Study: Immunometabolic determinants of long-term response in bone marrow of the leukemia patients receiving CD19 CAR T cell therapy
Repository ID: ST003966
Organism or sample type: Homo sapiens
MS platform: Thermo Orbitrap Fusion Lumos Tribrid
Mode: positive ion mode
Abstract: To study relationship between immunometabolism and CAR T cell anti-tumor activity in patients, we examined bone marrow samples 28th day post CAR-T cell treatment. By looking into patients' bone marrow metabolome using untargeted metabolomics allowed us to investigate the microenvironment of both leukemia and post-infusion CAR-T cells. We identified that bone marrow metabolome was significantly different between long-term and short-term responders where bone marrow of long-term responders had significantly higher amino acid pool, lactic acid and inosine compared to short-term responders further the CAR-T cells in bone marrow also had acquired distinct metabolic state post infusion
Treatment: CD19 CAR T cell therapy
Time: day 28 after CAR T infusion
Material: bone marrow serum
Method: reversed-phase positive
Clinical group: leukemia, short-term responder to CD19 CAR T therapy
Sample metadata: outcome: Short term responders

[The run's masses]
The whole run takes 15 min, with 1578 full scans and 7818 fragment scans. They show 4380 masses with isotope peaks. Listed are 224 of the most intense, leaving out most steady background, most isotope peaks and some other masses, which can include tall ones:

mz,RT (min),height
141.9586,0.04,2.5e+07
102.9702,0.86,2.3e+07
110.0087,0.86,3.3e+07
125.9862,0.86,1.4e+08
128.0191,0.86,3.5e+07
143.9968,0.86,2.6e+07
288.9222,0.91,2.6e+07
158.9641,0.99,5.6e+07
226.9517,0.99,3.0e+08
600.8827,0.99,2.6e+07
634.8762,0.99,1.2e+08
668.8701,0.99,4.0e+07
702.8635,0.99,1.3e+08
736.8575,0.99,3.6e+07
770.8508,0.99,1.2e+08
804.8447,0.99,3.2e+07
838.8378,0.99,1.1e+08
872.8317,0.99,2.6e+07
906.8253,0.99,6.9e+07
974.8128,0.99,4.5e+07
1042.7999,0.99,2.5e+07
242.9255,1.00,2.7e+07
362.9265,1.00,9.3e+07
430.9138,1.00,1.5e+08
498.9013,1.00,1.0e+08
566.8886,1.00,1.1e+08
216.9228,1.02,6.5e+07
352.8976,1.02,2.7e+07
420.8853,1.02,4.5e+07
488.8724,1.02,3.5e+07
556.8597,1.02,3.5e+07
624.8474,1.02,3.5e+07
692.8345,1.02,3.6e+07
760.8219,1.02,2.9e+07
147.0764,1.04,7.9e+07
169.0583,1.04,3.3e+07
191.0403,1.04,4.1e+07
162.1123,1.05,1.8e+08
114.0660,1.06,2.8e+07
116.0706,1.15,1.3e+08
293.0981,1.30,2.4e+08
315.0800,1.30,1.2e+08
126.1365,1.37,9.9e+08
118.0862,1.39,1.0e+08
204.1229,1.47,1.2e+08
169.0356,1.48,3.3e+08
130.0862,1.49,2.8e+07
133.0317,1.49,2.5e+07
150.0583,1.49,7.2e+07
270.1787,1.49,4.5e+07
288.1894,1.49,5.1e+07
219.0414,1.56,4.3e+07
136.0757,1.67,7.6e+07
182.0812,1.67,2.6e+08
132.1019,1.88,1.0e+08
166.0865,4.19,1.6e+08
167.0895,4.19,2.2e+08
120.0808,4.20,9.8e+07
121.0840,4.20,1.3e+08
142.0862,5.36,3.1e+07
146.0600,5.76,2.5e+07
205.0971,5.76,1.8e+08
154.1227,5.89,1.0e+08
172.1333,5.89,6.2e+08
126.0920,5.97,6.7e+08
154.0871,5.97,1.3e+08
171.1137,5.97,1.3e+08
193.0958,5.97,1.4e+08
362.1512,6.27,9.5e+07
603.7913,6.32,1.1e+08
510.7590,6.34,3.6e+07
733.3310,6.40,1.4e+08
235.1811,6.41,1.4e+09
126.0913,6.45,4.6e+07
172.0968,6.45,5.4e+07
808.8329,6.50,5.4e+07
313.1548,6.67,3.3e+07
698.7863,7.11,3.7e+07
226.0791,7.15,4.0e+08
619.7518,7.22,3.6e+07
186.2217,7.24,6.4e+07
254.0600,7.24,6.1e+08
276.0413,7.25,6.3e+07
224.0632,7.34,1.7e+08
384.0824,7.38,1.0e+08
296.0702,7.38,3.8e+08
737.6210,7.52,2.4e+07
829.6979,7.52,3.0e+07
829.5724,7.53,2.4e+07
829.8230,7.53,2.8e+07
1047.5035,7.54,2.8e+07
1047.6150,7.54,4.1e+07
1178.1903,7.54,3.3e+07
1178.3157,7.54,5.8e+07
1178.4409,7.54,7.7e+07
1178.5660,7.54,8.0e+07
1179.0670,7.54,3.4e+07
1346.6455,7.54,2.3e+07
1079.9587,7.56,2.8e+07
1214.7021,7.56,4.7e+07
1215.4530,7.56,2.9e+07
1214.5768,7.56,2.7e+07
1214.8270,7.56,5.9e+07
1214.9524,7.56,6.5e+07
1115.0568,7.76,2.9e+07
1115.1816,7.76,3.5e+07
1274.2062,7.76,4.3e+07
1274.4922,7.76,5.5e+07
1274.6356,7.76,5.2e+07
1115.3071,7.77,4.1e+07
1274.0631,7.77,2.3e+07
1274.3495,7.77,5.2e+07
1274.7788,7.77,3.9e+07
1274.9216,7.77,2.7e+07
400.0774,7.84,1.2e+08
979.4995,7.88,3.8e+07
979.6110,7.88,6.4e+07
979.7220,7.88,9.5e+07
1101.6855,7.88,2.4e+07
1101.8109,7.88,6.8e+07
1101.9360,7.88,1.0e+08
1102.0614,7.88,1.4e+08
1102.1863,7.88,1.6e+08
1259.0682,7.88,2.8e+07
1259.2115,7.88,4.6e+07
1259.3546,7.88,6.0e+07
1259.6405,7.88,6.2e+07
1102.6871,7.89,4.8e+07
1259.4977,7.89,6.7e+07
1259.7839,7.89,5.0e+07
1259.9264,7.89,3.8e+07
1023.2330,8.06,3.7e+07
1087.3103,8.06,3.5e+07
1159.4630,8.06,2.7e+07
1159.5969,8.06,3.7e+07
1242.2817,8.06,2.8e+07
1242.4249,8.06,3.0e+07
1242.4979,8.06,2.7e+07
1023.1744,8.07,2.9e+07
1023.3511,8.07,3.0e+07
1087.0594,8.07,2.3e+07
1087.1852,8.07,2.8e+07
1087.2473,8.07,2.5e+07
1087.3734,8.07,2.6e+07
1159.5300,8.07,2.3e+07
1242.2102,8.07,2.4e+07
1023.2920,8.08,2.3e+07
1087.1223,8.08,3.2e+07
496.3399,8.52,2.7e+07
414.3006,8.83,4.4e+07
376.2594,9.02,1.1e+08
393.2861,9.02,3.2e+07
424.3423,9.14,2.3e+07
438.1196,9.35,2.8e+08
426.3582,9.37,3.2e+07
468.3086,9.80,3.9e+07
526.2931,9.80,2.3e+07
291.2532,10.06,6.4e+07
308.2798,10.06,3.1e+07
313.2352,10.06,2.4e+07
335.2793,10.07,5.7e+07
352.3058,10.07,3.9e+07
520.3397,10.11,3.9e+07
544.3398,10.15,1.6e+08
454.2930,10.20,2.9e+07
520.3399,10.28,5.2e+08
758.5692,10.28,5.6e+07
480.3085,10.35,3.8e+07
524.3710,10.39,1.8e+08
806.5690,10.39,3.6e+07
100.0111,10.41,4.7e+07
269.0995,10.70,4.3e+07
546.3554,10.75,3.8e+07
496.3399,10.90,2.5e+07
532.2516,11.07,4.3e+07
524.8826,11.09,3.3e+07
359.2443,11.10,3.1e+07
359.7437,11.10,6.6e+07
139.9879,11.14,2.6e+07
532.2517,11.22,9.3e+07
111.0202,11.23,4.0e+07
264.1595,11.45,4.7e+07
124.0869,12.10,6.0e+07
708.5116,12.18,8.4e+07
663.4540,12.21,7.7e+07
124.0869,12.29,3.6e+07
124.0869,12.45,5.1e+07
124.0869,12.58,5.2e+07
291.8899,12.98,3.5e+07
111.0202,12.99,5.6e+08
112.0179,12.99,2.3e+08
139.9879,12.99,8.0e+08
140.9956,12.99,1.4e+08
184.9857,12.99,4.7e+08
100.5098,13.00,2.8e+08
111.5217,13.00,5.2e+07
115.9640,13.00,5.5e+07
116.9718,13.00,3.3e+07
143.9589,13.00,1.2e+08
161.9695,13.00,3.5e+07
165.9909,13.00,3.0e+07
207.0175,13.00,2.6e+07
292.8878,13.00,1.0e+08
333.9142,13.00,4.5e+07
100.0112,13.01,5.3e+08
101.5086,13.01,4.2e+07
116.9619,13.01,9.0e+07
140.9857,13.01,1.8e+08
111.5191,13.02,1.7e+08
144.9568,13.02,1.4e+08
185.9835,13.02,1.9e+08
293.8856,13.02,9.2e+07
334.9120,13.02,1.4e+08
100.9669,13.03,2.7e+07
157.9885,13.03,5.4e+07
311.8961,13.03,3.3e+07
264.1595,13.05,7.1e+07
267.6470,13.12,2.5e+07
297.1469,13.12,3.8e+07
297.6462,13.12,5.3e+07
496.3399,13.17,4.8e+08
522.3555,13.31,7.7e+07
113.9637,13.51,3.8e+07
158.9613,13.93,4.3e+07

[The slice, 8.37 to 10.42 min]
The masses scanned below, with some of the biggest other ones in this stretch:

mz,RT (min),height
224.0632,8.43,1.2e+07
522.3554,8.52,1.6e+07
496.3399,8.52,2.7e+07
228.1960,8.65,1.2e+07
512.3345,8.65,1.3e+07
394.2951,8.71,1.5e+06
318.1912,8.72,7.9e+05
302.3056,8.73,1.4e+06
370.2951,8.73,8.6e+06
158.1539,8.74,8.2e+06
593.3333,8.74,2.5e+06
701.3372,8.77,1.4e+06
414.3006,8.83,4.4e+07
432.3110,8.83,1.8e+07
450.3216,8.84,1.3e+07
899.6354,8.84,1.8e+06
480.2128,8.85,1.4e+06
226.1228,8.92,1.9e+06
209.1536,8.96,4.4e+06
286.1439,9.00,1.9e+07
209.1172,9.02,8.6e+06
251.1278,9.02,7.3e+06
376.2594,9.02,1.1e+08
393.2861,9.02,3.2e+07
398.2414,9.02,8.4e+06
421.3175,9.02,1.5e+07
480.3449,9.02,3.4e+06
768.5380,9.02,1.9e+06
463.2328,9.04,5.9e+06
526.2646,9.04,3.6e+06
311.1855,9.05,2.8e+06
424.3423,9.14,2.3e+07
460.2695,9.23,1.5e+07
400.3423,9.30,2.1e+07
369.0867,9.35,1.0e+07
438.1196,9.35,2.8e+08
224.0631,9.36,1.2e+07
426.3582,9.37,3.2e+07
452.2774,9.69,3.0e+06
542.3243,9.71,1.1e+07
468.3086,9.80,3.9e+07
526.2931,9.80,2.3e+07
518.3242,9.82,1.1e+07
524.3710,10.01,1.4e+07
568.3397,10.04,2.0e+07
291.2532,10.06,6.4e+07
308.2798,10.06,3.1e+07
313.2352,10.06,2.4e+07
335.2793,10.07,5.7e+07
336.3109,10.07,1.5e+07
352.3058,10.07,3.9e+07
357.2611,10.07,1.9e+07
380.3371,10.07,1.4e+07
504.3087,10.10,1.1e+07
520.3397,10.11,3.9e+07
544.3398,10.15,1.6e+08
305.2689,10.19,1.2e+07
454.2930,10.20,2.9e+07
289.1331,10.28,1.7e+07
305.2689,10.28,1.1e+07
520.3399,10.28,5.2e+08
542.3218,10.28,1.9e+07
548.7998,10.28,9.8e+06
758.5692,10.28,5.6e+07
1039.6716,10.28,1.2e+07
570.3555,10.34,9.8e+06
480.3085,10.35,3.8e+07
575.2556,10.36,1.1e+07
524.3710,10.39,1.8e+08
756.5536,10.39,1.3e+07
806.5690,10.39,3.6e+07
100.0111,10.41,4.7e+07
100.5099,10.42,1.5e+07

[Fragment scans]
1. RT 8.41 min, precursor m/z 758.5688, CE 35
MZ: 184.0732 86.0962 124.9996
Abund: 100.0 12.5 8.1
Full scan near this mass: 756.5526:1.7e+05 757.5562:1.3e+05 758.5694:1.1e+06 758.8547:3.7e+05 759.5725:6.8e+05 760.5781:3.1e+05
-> [M+H]+ of PC 34:2, C42H80NO8P.
Peak assignments: 86.0962 = C5H12N+; 124.9996 = C2H6O4P+; 184.0732 = C5H15NO4P+

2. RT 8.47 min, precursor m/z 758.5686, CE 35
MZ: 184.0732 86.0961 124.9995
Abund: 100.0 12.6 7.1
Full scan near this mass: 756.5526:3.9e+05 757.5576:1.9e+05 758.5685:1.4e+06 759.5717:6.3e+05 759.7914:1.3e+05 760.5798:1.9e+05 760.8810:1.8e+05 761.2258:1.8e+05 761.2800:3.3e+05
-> Lipid: PC 34:2 (C42H80NO8P, [M+H]+). Only the total of carbons and double bonds is known.
Peak assignments: 86.0961 = C5H12N+; 124.9995 = C2H6O4P+; 184.0732 = C5H15NO4P+

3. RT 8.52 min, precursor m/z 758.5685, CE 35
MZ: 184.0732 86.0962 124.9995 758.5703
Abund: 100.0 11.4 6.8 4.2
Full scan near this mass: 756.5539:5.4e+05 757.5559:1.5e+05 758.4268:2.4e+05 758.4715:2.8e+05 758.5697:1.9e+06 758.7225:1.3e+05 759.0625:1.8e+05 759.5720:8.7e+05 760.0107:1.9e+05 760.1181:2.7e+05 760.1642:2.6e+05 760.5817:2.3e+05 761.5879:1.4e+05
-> [M+H]+ of PC 34:2, C42H80NO8P.
Peak assignments: 86.0962 = C5H12N+; 124.9995 = C2H6O4P+; 184.0732 = C5H15NO4P+; 758.5703 = precursor

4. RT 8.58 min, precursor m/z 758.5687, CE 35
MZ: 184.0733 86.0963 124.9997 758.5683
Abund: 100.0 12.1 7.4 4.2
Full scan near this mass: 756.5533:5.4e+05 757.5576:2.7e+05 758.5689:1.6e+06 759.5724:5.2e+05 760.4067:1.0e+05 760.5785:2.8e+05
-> Fragments are those of a phosphatidylcholine. Mass fits PC 34:2, C42H80NO8P, as [M+H]+.
Peak assignments: 86.0963 = C5H12N+; 124.9997 = C2H6O4P+; 184.0733 = C5H15NO4P+; 758.5683 = precursor

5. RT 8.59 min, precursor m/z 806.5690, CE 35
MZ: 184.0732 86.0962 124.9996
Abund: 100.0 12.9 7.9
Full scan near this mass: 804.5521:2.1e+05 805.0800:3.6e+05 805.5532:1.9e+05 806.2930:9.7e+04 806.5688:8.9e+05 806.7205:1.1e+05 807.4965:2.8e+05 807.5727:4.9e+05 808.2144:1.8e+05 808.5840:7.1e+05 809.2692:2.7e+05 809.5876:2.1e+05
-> PC 38:6, C46H80NO8P, [M+H]+; phosphatidylcholine by its class-specific fragments. Sum composition; the individual chains are not resolved.
Peak assignments: 86.0962 = C5H12N+; 124.9996 = C2H6O4P+; 184.0732 = C5H15NO4P+

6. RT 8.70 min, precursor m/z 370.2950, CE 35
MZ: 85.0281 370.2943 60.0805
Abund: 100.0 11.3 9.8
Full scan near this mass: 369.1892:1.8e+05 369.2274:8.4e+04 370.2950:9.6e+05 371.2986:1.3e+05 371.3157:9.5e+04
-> acylcarnitine; CAR 14:1; C21H39NO4; [M+H]+.
Peak assignments: 60.0805 = C3H10N+; 85.0281 = C4H5O2+; 370.2943 = precursor

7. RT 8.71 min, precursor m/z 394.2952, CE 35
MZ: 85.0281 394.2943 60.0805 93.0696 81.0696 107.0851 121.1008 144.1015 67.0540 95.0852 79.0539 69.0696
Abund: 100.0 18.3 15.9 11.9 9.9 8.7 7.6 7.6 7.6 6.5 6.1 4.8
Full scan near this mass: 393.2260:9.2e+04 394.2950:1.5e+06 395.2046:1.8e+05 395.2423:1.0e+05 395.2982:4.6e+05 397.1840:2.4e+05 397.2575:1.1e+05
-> The ion is C23H40NO4+. Class: Fatty Acyls.
Peak assignments: 60.0805 = C3H10N+; 67.0540 = C5H7+; 69.0696 = C5H9+; 79.0539 = C6H7+; 81.0696 = C6H9+; 85.0281 = C4H5O2+; 93.0696 = C7H9+; 95.0852 = C7H11+; 107.0851 = C8H11+; 121.1008 = C9H13+; 144.1015 = C7H14NO2+; 394.2943 = precursor

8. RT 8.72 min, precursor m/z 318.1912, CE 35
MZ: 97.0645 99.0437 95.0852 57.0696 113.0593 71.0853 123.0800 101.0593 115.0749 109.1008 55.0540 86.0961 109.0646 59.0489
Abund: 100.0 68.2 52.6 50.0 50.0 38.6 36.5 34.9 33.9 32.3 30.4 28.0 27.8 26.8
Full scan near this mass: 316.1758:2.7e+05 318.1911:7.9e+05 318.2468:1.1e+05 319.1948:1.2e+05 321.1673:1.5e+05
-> The ion is C15H28NO6+.
Peak assignments: 55.0540 = C4H7+; 57.0696 = C4H9+; 59.0489 = C3H7O+; 71.0853 = C5H11+; 95.0852 = C7H11+; 97.0645 = C6H9O+; 99.0437 = C5H7O2+; 101.0593 = C5H9O2+; 109.0646 = C7H9O+; 109.1008 = C8H13+; 113.0593 = C6H9O2+; 115.0749 = C6H11O2+; 123.0800 = C8H11O+ loss of C7H17NO5

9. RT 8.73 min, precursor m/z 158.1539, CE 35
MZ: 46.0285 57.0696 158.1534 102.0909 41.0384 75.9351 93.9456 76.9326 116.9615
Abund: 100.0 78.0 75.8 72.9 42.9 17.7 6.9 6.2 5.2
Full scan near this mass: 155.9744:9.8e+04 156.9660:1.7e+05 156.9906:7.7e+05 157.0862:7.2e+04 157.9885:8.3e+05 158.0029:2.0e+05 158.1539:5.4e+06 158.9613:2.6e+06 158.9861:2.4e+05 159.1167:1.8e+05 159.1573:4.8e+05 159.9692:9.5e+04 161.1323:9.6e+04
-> Ion C9H20NO+, likely [M+H]+ of C9H19NO; structure open. Class: Carboxylic acids and derivatives.
Peak assignments: 41.0384 = C3H5+ loss of C6H15NO; 46.0285 = CH4NO+ loss of C8H16; 57.0696 = C4H9+ loss of C5H11NO; 102.0909 = C5H12NO+ loss of C4H8; 158.1534 = precursor

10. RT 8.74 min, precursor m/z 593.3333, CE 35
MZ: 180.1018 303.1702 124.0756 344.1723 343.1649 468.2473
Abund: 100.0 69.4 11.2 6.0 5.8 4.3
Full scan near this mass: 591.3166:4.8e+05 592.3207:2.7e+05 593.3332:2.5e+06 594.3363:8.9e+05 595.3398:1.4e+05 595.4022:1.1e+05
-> Likely Urobilinogen, CCC1=C(C)C(Cc2[nH]c(Cc3[nH]c(CC4NC(=O)C(C)=C4CC)c(C)c3CCC(=O)O)c(CCC(=O)O)c2C)NC1=O (C33H44N4O6, [M+H]+). Class: Tetrapyrroles and derivatives.
Peak assignments: 124.0756 = C7H10NO+; 180.1018 = C10H14NO2+; 303.1702 = C17H23N2O3+; 343.1649 = C19H23N2O4+; 468.2473 = C26H34N3O5+ loss of C7H11NO
Ranked candidates for C33H44N4O6 [M+H]+: Urobilinogen, CCC1=C(C)C(Cc2[nH]c(Cc3[nH]c(CC4NC(=O)C(C)=C4CC)c(C)c3CCC(=O)O)c(CCC(=O)O)c2C)NC1=O: 0.70; CCC1=C(C)C(Cc2[nH]c(Cc3[nH]c(CC4NC(=O)C(CC)=C4C)c(C)c3CCC(=O)O)c(CCC(=O)O)c2C)NC1=O: 0.06; not listed: 0.24

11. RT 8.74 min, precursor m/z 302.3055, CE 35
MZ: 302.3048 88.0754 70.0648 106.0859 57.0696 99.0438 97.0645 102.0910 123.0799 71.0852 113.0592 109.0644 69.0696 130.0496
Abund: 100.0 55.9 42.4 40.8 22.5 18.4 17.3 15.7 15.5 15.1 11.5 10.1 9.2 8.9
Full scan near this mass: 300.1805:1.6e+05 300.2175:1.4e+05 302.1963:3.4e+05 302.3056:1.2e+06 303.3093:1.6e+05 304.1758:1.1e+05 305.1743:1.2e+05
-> The ion is C18H40NO2+.
Peak assignments: 57.0696 = C4H9+; 69.0696 = C5H9+; 71.0852 = C5H11+; 97.0645 = C6H9O+; 302.3048 = precursor

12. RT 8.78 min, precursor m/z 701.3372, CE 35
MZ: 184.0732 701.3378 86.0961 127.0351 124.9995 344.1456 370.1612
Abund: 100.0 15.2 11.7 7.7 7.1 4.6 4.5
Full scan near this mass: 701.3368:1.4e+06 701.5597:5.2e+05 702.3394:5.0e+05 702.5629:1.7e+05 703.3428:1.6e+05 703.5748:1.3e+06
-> No confident formula. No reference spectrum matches.

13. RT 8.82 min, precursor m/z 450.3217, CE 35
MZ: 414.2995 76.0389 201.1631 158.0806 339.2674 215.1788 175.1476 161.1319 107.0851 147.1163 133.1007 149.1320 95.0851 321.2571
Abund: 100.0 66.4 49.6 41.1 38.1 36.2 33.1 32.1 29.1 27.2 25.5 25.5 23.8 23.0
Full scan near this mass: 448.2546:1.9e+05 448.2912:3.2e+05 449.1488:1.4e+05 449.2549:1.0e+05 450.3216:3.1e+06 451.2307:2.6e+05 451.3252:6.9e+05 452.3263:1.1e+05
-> C26H43NO5, seen as [M+H]+. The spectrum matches Glycoursodeoxycholic acid, CC(CCC(=O)NCC(=O)O)C1CCC2C3C(O)CC4CC(O)CCC4(C)C3CCC12C (MSI level 2). Class: Steroids and steroid derivatives.
Peak assignments: 76.0389 = C2H6NO2+; 95.0851 = C7H11+; 107.0851 = C8H11+; 133.1007 = C10H13+; 147.1163 = C11H15+; 149.1320 = C11H17+; 158.0806 = C7H12NO3+; 161.1319 = C12H17+; 175.1476 = C13H19+; 201.1631 = C15H21+; 215.1788 = C16H23+; 321.2571 = C24H33+; 339.2674 = C24H35O+; 414.2995 = C26H40NO3+ loss of 2 H2O

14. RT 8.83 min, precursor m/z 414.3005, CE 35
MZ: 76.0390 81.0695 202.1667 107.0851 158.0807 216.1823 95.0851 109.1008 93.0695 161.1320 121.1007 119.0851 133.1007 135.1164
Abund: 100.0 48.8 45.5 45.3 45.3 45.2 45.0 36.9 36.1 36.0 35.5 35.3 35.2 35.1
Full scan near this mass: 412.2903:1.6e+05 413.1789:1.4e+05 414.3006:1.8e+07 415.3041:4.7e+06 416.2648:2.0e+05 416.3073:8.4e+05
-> Elutes with scan 13, and the two masses fit one molecule, C26H43NO5, as [M+H]+ there and [M+H-2H2O]+ here. That would make the ion C26H40NO3+.
Peak assignments: 76.0390 = C2H6NO2+; 81.0695 = C6H9+; 93.0695 = C7H9+; 95.0851 = C7H11+; 107.0851 = C8H11+; 109.1008 = C8H13+; 119.0851 = C9H11+; 121.1007 = C9H13+; 133.1007 = C10H13+; 135.1164 = C10H15+; 158.0807 = C7H12NO3+; 161.1320 = C12H17+

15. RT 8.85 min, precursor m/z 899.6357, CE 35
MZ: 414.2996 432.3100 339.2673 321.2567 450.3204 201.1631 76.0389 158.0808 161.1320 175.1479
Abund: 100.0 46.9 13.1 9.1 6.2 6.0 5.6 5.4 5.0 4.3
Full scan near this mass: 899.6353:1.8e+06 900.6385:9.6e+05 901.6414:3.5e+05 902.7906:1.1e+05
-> Comes out with scan 13, and the two masses fit one molecule, C26H43NO5, as [M+H]+ there and [2M+H]+ here. The ion is then C52H87N2O10+.
Peak assignments: 76.0389 = C2H6NO2+; 158.0808 = C7H12NO3+; 161.1320 = C12H17+; 175.1479 = C13H19+; 201.1631 = C15H21+; 321.2567 = C24H33+; 339.2673 = C24H35O+; 414.2996 = C26H40NO3+; 432.3100 = C26H42NO4+; 450.3204 = C26H44NO5+

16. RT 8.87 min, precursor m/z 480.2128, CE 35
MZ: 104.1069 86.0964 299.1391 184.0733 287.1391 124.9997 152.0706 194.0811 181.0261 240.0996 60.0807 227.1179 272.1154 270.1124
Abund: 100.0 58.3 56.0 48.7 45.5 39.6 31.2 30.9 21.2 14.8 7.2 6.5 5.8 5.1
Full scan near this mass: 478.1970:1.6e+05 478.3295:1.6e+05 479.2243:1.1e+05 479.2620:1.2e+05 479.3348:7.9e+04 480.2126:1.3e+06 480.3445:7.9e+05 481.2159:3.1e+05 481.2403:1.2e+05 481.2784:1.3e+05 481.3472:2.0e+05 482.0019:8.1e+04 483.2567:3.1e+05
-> No confident formula. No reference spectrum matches.

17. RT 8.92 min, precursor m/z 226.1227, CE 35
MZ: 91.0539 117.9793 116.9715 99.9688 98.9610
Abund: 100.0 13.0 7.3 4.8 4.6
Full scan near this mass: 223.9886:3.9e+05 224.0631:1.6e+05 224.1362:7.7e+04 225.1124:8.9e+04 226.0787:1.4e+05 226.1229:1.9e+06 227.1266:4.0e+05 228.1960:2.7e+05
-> The ion is C15H16NO+. Class: Benzene and substituted derivatives.
Peak assignments: 91.0539 = C7H7+ loss of C8H9NO

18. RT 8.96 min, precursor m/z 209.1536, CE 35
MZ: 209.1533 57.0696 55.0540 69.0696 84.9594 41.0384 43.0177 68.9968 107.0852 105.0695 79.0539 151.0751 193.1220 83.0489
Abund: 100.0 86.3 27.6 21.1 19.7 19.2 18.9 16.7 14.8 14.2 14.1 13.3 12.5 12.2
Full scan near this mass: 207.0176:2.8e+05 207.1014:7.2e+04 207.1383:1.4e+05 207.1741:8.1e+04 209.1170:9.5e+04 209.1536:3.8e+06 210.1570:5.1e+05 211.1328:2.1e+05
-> The ion is C13H21O2+.
Peak assignments: 41.0384 = C3H5+ loss of C10H16O2; 43.0177 = C2H3O+ loss of C11H18O; 55.0540 = C4H7+ loss of C9H14O2; 57.0696 = C4H9+ loss of C9H12O2; 68.9968 = C3HO2+ loss of C10H20; 69.0696 = C5H9+ loss of C8H12O2; 79.0539 = C6H7+ loss of C7H14O2; 83.0489 = C5H7O+ loss of C8H14O; 105.0695 = C8H9+ loss of C5H12O2; 107.0852 = C8H11+ loss of C5H10O2; 151.0751 = C9H11O2+ loss of C4H10; 193.1220 = C12H17O2+ loss of CH4; 209.1533 = precursor

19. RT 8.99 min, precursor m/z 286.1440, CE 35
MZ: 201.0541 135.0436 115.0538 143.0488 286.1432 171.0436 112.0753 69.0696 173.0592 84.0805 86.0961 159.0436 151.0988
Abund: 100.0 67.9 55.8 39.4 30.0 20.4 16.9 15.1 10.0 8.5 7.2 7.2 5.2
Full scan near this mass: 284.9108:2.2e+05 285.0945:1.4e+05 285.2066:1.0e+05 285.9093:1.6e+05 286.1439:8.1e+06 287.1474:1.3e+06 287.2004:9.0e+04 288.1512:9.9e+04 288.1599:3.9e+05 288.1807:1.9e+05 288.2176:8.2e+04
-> Level 2: Piperine | C17H19NO3 | [M+H]+ | O=C(C=CC=Cc1ccc2c(c1)OCO2)N1CCCCC1. (Alkaloids and derivatives).
Peak assignments: 69.0696 = C5H9+; 84.0805 = C5H10N+ tetrahydropyridinium (piperidine type); 86.0961 = C5H12N+; 112.0753 = C6H10NO+ loss of C11H10O2; 115.0538 = C9H7+ loss of C8H13NO3; 135.0436 = C8H7O2+ loss of C9H13NO; 143.0488 = C10H7O+ loss of C7H13NO2; 159.0436 = C10H7O2+ loss of C7H13NO; 171.0436 = C11H7O2+ loss of C6H13NO; 173.0592 = C11H9O2+ loss of C6H11NO; 201.0541 = C12H9O3+ loss of C5H11N; 286.1432 = precursor

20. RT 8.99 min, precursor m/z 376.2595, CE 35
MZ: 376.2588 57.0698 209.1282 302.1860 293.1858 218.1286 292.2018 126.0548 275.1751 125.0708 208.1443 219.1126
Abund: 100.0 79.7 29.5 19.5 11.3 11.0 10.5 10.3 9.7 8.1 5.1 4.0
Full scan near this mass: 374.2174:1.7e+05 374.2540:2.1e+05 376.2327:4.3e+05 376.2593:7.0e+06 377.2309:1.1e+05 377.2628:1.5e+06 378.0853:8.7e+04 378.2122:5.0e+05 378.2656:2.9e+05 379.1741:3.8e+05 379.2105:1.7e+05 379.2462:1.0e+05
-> The ion is C21H34N3O3+. Class: Benzene and substituted derivatives.
Peak assignments: 57.0698 = C4H9+; 125.0708 = C6H9N2O+; 126.0548 = C6H8NO2+; 208.1443 = C11H18N3O+ loss of C10H16O2; 209.1282 = C11H17N2O2+ loss of C10H17NO; 218.1286 = C12H16N3O+ loss of C9H18O2; 219.1126 = C12H15N2O2+ loss of C9H19NO; 275.1751 = C16H23N2O2+ loss of C5H11NO; 292.2018 = C16H26N3O2+ loss of C5H8O; 293.1858 = C16H25N2O3+ loss of C5H9N; 302.1860 = C17H24N3O2+ loss of C4H10O; 376.2588 = precursor

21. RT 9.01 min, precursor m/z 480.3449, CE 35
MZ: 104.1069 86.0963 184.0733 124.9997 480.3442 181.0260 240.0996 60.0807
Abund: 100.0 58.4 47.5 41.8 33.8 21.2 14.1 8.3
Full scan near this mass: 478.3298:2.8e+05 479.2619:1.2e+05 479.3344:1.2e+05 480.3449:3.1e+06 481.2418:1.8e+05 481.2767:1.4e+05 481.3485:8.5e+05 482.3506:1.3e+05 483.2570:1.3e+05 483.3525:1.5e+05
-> The ion is C24H51NO6P+. Class: Glycerophospholipids.
Peak assignments: 60.0807 = C3H10N+; 86.0963 = C5H12N+; 104.1069 = C5H14NO+; 124.9997 = C2H6O4P+; 181.0260 = C5H10O5P+; 184.0733 = C5H15NO4P+; 240.0996 = C8H19NO5P+; 480.3442 = precursor

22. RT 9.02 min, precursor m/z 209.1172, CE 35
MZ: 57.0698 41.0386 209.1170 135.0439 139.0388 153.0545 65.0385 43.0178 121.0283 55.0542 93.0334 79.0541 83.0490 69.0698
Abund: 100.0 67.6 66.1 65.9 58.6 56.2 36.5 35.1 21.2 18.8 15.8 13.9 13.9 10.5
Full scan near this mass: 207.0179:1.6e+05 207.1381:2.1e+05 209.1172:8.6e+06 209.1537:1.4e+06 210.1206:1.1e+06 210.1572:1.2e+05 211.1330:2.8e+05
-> The ion is C12H17O3+.
Peak assignments: 41.0386 = C3H5+ loss of C9H12O3; 43.0178 = C2H3O+ loss of C10H14O2; 55.0542 = C4H7+ loss of C8H10O3; 57.0698 = C4H9+ loss of C8H8O3; 65.0385 = C5H5+ loss of C7H12O3; 69.0698 = C5H9+ loss of C7H8O3; 79.0541 = C6H7+ loss of C6H10O3; 83.0490 = C5H7O+ loss of C7H10O2; 93.0334 = C6H5O+ loss of C6H12O2; 121.0283 = C7H5O2+ loss of C5H12O; 135.0439 = C8H7O2+ loss of C4H10O; 139.0388 = C7H7O3+ loss of C5H10; 153.0545 = C8H9O3+ loss of C4H8; 209.1170 = precursor

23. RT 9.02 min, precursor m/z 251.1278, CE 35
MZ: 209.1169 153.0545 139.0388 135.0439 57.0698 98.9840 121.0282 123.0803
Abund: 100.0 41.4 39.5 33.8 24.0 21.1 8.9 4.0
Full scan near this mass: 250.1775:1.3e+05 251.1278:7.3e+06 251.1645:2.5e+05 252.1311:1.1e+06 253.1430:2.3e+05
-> Ion C14H19O4+, likely [M+H]+ of C14H18O4; structure open.
Peak assignments: 57.0698 = C4H9+ loss of C10H10O4; 121.0282 = C7H5O2+ loss of C7H14O2; 123.0803 = C8H11O+ loss of C6H8O3; 135.0439 = C8H7O2+ loss of C6H12O2; 139.0388 = C7H7O3+ loss of C7H12O; 153.0545 = C8H9O3+ loss of C6H10O; 209.1169 = C12H17O3+ loss of C2H2O

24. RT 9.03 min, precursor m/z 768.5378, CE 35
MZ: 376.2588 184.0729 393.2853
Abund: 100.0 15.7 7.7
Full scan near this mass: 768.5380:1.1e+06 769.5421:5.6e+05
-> Appears at about the same time as scan 20, and the two masses fit one molecule, C21H33N3O3, as [M+H]+ there and [2M+NH4]+ here. Tentatively CC(C)(C)C(=O)Nc1cc(NC(=O)C(C)(C)C)cc(NC(=O)C(C)(C)C)c1 (C21H33N3O3, [2M+NH4]+). Class: Benzene and substituted derivatives. This ion alone may not settle the call.
Peak assignments: 376.2588 = C21H34N3O3+; 393.2853 = C21H37N4O3+

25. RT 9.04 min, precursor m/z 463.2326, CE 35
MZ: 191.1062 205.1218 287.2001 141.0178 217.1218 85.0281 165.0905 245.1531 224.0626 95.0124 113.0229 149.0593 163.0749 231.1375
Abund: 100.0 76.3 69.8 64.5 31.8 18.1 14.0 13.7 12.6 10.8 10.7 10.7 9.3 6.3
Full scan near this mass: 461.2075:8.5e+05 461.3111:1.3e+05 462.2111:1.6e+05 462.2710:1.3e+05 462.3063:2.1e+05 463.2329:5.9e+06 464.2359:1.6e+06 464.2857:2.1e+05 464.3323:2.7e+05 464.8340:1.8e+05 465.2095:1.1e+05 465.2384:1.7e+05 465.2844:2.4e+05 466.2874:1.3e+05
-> The ion is C25H35O8+.
Peak assignments: 85.0281 = C4H5O2+; 95.0124 = C5H3O2+; 113.0229 = C5H5O3+; 141.0178 = C6H5O4+; 149.0593 = C9H9O2+; 163.0749 = C10H11O2+; 165.0905 = C10H13O2+; 191.1062 = C12H15O2+; 205.1218 = C13H17O2+; 217.1218 = C14H17O2+; 231.1375 = C15H19O2+; 245.1531 = C16H21O2+; 287.2001 = C19H27O2+ loss of C6H8O6

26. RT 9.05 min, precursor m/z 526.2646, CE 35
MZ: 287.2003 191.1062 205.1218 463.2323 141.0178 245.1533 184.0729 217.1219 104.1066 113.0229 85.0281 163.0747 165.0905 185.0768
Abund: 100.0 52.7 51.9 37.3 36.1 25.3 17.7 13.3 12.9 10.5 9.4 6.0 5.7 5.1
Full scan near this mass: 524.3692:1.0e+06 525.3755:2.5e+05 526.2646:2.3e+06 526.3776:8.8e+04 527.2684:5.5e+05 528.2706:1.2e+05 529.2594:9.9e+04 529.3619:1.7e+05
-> Tentative composition C26H40NO10+. Class: Prenol lipids.
Peak assignments: 85.0281 = C4H5O2+; 113.0229 = C5H5O3+; 141.0178 = C6H5O4+; 163.0747 = C10H11O2+; 165.0905 = C10H13O2+; 191.1062 = C12H15O2+; 205.1218 = C13H17O2+; 217.1219 = C14H17O2+; 245.1533 = C16H21O2+; 287.2003 = C19H27O2+; 463.2323 = C25H35O8+ loss of CH5NO2

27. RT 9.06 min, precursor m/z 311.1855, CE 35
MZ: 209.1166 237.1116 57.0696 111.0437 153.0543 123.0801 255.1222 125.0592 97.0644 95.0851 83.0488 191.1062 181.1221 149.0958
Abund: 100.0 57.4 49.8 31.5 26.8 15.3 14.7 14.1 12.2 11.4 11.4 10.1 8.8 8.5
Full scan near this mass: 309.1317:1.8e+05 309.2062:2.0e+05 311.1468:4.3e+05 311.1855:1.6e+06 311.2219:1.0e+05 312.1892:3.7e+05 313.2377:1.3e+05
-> Ion C17H27O5+, likely [M+H]+ of C17H26O5; structure open.
Peak assignments: 57.0696 = C4H9+; 83.0488 = C5H7O+; 95.0851 = C7H11+; 97.0644 = C6H9O+; 111.0437 = C6H7O2+; 123.0801 = C8H11O+ loss of C9H16O4; 125.0592 = C7H9O2+ loss of C10H18O3; 149.0958 = C10H13O+ loss of C7H14O4; 153.0543 = C8H9O3+ loss of C9H18O2; 181.1221 = C11H17O2+ loss of C6H10O3; 191.1062 = C12H15O2+ loss of C5H12O3; 209.1166 = C12H17O3+ loss of C5H10O2; 237.1116 = C13H17O4+ loss of C4H10O; 255.1222 = C13H19O5+ loss of C4H8

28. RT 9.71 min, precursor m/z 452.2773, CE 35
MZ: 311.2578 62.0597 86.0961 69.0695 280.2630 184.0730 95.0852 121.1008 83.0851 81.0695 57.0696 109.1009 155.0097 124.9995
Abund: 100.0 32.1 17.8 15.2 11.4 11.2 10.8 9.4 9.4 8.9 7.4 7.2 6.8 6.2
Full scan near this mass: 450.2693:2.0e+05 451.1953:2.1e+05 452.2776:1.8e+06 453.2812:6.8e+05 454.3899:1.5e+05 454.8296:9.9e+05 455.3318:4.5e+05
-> The ion is C21H43NO7P+. Class: Glycerophospholipids.
Peak assignments: 57.0696 = C4H9+; 62.0597 = C2H8NO+; 69.0695 = C5H9+; 81.0695 = C6H9+; 83.0851 = C6H11+; 86.0961 = C5H12N+; 95.0852 = C7H11+; 109.1009 = C8H13+; 121.1008 = C9H13+; 124.9995 = C2H6O4P+; 155.0097 = C3H8O5P+; 184.0730 = C5H15NO4P+; 280.2630 = C18H34NO+ loss of C3H9O6P; 311.2578 = C19H35O3+ loss of C2H8NO4P

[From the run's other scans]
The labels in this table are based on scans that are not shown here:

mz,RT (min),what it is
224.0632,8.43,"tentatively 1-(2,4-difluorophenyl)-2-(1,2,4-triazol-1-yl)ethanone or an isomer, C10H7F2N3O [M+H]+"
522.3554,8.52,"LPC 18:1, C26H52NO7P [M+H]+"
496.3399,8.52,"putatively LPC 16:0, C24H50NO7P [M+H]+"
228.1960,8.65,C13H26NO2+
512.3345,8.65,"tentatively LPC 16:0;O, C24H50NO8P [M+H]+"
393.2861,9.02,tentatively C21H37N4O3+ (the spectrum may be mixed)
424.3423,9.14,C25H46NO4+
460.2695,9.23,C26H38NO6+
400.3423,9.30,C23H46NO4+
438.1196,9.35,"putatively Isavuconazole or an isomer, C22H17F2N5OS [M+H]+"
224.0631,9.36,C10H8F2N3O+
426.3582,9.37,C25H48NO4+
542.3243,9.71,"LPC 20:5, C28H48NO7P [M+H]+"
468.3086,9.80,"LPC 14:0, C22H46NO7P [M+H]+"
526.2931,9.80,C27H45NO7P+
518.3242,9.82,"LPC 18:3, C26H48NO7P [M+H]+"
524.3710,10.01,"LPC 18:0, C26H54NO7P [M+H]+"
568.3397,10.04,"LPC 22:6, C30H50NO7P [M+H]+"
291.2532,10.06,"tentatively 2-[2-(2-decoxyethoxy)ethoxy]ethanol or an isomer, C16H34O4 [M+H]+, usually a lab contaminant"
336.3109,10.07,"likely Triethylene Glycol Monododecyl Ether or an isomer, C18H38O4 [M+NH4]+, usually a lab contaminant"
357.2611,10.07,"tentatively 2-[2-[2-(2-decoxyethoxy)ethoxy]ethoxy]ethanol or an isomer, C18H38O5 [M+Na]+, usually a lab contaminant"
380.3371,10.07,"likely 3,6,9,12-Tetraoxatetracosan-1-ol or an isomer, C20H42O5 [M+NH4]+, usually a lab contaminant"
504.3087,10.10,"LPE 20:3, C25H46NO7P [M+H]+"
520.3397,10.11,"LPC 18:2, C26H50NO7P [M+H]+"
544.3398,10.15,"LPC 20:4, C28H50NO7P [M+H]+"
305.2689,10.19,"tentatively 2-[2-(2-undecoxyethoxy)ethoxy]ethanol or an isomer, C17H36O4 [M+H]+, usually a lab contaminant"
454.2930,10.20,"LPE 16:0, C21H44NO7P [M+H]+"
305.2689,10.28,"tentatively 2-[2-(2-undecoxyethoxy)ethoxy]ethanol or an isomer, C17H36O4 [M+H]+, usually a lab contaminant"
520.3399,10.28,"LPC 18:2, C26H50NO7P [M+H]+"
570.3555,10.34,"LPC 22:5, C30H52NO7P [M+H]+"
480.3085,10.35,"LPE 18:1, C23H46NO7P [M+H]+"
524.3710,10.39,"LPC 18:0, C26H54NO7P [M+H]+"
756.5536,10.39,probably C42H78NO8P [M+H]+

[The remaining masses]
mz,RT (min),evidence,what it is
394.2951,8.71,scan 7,C23H40NO4+
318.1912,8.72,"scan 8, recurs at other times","C15H28NO6+ (perhaps background, or a peak's tail)"
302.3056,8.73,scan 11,C18H40NO2+
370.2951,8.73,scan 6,"CAR 14:1, C21H39NO4 [M+H]+"
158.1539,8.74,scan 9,probably C9H19NO [M+H]+
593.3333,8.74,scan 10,"likely Urobilinogen, C33H44N4O6 [M+H]+"
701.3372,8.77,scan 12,unassigned
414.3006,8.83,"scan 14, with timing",probably [M+H-2H2O]+ of the molecule that gives 450.3216 (putatively Glycoursodeoxycholic acid)
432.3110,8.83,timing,probably [M+H-H2O]+ of the molecule that gives 450.3216 (putatively Glycoursodeoxycholic acid)
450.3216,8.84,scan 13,"putatively Glycoursodeoxycholic acid, C26H43NO5 [M+H]+"
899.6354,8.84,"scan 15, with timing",probably [2M+H]+ of the molecule that gives 450.3216 (putatively Glycoursodeoxycholic acid)
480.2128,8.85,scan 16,unassigned
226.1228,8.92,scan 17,C15H16NO+
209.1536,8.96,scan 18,C13H21O2+
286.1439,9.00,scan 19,"putatively Piperine, C17H19NO3 [M+H]+"
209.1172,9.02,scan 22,C12H17O3+
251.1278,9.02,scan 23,probably C14H18O4 [M+H]+
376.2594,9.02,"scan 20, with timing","probably [M+H]+ of the molecule that gives 768.5380 (C21H33N3O3), usually a lab contaminant"
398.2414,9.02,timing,probably [M+Na]+ of the molecule that gives 393.2861 (tentatively C21H33N3O3)
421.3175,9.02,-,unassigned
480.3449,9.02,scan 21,C24H51NO6P+
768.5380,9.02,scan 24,"tentatively CC(C)(C)C(=O)Nc1cc(NC(=O)C(C)(C)C)cc(NC(=O)C(C)(C)C)c1, C21H33N3O3 [2M+NH4]+, usually a lab contaminant"
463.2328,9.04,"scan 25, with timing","C25H35O8+, probably an in-source fragment of the molecule that gives 526.2646 (tentatively C26H40NO10+)"
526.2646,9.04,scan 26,tentatively C26H40NO10+
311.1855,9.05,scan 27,probably C17H26O5 [M+H]+
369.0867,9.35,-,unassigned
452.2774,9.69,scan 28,C21H43NO7P+
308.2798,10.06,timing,"probably [M+NH4]+ of the molecule that gives 291.2532 (tentatively 2-[2-(2-decoxyethoxy)ethoxy]ethanol or an isomer), usually a lab contaminant"
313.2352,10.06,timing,"probably [M+Na]+ of the molecule that gives 291.2532 (tentatively 2-[2-(2-decoxyethoxy)ethoxy]ethanol or an isomer), usually a lab contaminant"
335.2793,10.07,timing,"probably [M+H]+ of the molecule that gives 357.2611 (C18H38O5), usually a lab contaminant"
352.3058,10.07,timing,"probably [M+NH4]+ of the molecule that gives 357.2611 (C18H38O5), usually a lab contaminant"
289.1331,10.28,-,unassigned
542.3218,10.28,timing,probably [M+Na]+ of the molecule that gives 520.3399 (LPC 18:2)
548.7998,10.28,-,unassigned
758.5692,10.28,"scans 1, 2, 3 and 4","PC 34:2, C42H80NO8P [M+H]+"
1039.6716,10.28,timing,probably [2M+H]+ of the molecule that gives 520.3399 (LPC 18:2)
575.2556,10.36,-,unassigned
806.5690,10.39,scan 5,"PC 38:6, C46H80NO8P [M+H]+"
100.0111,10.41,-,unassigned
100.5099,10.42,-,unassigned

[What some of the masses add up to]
- At 8.84 min, 4 masses probably come from one molecule, putatively Glycoursodeoxycholic acid (C26H43NO5): 450.3216 [M+H]+, 432.3110 [M+H-H2O]+, 414.3006 [M+H-2H2O]+ and 899.6354 [2M+H]+.
- At 9.02 min, 2 masses probably come from one molecule, tentatively CC(C)(C)C(=O)Nc1cc(NC(=O)C(C)(C)C)cc(NC(=O)C(C)(C)C)c1 (C21H33N3O3), usually a lab contaminant: 768.5380 [2M+NH4]+ and 376.2594 [M+H]+.
- At 9.02 min, 2 masses probably come from one molecule, C21H33N3O3: 393.2861 [M+NH4]+ and 398.2414 [M+Na]+.
- At 10.06 min, 3 masses probably come from one molecule, tentatively 2-[2-(2-decoxyethoxy)ethoxy]ethanol or an isomer (C16H34O4), usually a lab contaminant: 291.2532 [M+H]+, 313.2352 [M+Na]+ and 308.2798 [M+NH4]+.
- At 10.07 min, 3 masses probably come from one molecule, tentatively 2-[2-[2-(2-decoxyethoxy)ethoxy]ethoxy]ethanol or an isomer (C18H38O5), usually a lab contaminant: 357.2611 [M+Na]+, 335.2793 [M+H]+ and 352.3058 [M+NH4]+.
- At 10.28 min, 3 masses probably come from one molecule, LPC 18:2 (C26H50NO7P): 520.3399 [M+H]+, 542.3218 [M+Na]+ and 1039.6716 [2M+H]+.